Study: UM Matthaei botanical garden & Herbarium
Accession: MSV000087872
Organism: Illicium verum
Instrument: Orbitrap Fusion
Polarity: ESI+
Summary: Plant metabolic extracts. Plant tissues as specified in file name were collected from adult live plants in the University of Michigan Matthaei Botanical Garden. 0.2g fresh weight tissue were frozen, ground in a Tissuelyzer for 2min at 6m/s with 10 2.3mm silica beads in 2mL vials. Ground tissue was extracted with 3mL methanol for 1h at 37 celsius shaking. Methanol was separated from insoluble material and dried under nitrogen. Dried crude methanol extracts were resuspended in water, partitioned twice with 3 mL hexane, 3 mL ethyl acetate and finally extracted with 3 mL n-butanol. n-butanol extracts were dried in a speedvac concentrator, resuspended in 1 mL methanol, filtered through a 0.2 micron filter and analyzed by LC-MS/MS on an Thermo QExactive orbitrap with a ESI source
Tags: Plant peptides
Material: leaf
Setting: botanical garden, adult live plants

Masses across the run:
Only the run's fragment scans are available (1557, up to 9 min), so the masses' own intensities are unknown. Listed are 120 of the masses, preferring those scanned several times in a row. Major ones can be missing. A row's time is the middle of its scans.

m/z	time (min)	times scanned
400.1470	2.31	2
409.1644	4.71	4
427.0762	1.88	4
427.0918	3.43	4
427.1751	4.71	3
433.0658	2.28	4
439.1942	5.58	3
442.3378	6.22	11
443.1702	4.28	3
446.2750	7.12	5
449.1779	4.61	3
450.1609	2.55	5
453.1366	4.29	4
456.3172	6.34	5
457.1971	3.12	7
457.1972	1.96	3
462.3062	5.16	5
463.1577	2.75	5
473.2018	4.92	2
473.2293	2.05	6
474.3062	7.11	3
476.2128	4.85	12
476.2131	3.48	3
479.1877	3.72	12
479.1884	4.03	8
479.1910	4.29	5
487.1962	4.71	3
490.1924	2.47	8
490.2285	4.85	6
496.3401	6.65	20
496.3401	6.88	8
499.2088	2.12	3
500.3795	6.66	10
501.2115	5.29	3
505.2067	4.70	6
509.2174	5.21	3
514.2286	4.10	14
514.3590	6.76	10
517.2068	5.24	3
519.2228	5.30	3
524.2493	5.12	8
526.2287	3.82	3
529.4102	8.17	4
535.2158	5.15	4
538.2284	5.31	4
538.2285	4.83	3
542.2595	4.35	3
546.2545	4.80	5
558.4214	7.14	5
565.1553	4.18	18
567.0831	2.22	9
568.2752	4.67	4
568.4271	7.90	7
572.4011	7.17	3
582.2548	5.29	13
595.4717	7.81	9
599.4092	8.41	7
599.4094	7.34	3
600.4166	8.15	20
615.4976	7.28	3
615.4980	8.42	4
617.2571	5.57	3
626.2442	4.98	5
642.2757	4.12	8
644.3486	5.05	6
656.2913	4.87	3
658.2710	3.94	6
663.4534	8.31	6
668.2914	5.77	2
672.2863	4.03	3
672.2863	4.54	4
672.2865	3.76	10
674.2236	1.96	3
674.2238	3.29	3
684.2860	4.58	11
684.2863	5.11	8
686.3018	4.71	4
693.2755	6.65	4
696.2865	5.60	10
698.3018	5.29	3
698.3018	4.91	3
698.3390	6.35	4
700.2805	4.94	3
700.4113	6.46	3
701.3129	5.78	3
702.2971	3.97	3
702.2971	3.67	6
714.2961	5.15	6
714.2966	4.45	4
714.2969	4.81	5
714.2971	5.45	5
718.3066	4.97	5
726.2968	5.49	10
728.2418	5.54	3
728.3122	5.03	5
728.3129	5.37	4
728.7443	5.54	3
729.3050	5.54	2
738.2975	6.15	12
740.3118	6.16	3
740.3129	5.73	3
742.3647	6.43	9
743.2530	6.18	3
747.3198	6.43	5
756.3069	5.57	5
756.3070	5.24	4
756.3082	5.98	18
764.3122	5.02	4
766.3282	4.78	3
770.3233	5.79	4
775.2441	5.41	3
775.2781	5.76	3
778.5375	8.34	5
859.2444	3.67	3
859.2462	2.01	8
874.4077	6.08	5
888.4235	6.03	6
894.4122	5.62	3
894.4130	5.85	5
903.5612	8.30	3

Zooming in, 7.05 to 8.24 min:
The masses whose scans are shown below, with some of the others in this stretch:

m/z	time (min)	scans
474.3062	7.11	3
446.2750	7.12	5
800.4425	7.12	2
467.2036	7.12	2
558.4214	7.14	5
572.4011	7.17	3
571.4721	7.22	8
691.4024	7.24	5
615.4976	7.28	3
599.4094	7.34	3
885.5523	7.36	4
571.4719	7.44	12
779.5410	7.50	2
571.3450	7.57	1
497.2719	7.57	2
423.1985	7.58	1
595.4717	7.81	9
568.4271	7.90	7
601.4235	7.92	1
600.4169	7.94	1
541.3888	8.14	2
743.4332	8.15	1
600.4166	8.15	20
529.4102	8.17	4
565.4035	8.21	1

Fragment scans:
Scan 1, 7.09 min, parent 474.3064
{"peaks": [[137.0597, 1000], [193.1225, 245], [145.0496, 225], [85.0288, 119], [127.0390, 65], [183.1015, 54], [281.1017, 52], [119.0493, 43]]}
Ion formula probably C24H44NO8+.

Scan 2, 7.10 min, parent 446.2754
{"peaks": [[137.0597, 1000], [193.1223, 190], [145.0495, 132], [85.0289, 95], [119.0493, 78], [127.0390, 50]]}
C22H40NO8+; most likely C22H36O8 as [M+NH4]+. No structure assigned.

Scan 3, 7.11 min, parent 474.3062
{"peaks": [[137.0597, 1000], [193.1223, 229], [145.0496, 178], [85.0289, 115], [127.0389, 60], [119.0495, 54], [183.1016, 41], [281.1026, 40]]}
Ion formula probably C24H44NO8+.

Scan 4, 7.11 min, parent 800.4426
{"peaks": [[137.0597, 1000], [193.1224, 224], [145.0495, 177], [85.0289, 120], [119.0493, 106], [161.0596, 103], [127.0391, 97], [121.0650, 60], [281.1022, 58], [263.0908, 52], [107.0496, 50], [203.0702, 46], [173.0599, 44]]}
Fragments with one fitting formula: 107.0496 C7H7O+, 85.0289 C4H5O2+.

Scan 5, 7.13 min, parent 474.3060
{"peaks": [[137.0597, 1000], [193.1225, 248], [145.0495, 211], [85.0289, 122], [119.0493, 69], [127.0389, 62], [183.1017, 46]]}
Ion formula probably C24H44NO8+.

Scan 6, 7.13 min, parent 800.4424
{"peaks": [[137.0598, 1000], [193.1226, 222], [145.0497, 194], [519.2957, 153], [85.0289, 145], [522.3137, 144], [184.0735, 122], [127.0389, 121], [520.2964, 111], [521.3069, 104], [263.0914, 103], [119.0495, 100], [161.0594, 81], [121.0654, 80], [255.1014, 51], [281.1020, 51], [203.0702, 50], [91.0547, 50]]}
Fragments with one fitting formula: 121.0654 C8H9O+, 85.0289 C4H5O2+.

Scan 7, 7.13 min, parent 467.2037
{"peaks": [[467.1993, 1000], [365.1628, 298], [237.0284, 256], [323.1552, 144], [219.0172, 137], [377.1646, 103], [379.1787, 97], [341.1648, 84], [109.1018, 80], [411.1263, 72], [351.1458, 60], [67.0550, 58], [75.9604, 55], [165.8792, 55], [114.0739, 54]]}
Elutes with scan 2, and together they fit one molecule, C22H36O8, as [M+NH4]+ there and [M+K]+ here. Without that clue: Fragments with one fitting formula: 109.1018 C8H13+, 67.0550 C5H7+.

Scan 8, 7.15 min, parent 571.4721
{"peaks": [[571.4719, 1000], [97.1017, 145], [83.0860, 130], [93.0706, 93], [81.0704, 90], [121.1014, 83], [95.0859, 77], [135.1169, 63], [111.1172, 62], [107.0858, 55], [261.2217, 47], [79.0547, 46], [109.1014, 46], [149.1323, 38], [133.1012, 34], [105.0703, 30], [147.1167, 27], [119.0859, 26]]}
Ion formula probably C37H63O4+.

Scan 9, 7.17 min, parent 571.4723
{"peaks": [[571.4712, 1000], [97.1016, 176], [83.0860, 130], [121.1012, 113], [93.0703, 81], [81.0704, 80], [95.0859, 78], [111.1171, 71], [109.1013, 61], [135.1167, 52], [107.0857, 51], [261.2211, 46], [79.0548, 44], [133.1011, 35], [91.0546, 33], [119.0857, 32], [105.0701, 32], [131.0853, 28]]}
Ion formula probably C37H63O4+.

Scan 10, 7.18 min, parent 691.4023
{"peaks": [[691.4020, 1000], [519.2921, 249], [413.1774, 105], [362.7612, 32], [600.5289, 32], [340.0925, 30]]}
Ion formula probably C36H60NaO11+. This scan alone may not settle the call.

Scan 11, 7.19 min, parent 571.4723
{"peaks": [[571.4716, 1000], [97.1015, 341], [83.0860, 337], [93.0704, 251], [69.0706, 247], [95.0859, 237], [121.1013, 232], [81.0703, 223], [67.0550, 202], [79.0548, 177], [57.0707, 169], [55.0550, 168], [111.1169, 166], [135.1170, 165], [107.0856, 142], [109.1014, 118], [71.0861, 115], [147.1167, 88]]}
Ion formula probably C37H63O4+.

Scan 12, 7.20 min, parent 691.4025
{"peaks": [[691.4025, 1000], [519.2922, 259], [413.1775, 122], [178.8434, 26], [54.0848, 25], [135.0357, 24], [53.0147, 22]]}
Ion formula probably C36H60NaO11+. This scan alone may not settle the call.

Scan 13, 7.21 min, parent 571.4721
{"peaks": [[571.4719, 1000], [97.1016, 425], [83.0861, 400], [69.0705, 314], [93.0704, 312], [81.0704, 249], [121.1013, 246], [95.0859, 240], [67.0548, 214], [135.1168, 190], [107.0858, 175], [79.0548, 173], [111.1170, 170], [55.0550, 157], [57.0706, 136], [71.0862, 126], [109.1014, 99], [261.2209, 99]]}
Ion formula probably C37H63O4+.

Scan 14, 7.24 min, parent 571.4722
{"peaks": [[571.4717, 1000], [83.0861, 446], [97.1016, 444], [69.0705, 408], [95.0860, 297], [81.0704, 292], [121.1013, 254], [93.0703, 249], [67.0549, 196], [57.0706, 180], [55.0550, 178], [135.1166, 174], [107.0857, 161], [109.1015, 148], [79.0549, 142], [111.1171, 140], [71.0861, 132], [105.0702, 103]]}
Ion formula probably C37H63O4+.

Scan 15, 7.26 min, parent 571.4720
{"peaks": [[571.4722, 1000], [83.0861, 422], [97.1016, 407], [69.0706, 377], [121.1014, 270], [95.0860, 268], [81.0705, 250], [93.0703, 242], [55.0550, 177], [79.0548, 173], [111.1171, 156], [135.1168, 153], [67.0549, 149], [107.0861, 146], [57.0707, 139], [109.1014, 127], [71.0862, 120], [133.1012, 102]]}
Ion formula probably C37H63O4+.

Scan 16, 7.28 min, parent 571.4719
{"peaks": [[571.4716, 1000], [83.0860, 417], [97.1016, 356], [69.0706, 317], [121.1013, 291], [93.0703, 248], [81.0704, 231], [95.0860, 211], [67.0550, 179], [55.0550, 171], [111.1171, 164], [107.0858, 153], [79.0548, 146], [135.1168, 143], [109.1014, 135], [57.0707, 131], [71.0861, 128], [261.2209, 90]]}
Ion formula probably C37H63O4+.

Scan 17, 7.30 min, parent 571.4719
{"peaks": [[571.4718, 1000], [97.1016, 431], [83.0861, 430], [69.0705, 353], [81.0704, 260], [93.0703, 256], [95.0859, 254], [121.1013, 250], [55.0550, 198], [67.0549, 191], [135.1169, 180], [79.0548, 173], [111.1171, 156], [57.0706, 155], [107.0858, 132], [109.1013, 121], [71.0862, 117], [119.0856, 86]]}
Ion formula probably C37H63O4+.

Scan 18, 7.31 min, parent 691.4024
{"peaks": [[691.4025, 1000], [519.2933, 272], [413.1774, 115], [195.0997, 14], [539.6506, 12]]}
Ion formula probably C36H60NaO11+.

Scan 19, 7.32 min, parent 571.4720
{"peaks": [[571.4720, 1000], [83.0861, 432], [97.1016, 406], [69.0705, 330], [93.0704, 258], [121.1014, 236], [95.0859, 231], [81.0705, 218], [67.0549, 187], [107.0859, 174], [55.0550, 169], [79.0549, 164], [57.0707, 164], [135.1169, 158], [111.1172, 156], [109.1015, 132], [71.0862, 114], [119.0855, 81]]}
Ion formula probably C37H63O4+.

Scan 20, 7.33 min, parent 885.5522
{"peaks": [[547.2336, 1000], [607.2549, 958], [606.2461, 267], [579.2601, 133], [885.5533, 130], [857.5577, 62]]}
Tentatively Pheophytin-b, C=Cc1c(C)c2cc3nc(c4c5[nH]c(cc6nc(cc1[nH]2)C(C=O)=C6CC)c(C)c5C(=O)C4C(=O)OC)C(CCC(=O)OCC=C(C)CCCC(C)CCCC(C)CCCC(C)C)C3C or a related isomer (C55H72N4O6, [M+H]+).

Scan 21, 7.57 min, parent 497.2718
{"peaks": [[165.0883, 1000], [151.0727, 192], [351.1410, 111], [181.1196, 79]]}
Candidate ion formulas, none certain: C24H42NaO9+, score 0.29.

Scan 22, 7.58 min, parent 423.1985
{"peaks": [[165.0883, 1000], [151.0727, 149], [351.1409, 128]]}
Candidate ion formulas, none certain: C20H32NaO8+, score 0.31.

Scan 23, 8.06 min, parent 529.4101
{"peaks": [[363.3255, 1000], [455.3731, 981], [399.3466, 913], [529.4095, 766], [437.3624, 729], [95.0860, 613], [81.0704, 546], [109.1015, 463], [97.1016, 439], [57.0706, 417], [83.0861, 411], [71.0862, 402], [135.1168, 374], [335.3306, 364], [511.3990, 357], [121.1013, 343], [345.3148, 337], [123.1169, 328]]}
Ion formula probably C30H57O7+.

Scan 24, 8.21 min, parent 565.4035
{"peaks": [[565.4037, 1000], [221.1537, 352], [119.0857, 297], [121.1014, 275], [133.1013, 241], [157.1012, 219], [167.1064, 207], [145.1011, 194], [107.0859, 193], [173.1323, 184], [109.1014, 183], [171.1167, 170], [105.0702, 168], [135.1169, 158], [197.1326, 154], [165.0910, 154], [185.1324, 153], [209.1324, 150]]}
The ion is C40H53O2+.

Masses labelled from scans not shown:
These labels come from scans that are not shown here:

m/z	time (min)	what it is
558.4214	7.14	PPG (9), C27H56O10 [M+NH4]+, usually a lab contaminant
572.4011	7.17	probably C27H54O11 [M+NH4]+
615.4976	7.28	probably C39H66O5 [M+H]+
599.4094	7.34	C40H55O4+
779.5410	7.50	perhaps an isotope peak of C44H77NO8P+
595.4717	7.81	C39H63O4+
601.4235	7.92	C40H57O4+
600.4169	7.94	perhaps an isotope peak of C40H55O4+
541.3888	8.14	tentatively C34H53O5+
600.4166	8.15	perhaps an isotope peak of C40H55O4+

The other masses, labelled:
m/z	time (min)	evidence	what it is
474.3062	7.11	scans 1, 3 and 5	tentatively C24H44NO8+
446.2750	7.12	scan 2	probably C22H36O8 [M+NH4]+
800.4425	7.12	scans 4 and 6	unknown
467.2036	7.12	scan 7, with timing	probably [M+K]+ of the molecule that gives 446.2750 (C22H36O8)
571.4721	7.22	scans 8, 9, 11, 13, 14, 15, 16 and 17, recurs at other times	tentatively C37H63O4+ (perhaps background, or a peak's tail)
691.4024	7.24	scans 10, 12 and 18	tentatively C36H60NaO11+
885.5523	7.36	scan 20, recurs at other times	tentatively Pheophytin-b or an isomer, C55H72N4O6 [M+H]+ (perhaps background, or a peak's tail)
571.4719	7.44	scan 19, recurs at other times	tentatively C37H63O4+ (perhaps background, or a peak's tail)
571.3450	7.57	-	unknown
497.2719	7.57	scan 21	unknown
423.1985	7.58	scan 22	unknown
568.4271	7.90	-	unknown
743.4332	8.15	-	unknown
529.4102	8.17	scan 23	tentatively C30H57O7+
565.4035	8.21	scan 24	C40H53O2+

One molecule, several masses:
- At 7.12 min, 2 masses probably come from one molecule, C22H36O8: 446.2750 [M+NH4]+ and 467.2036 [M+K]+.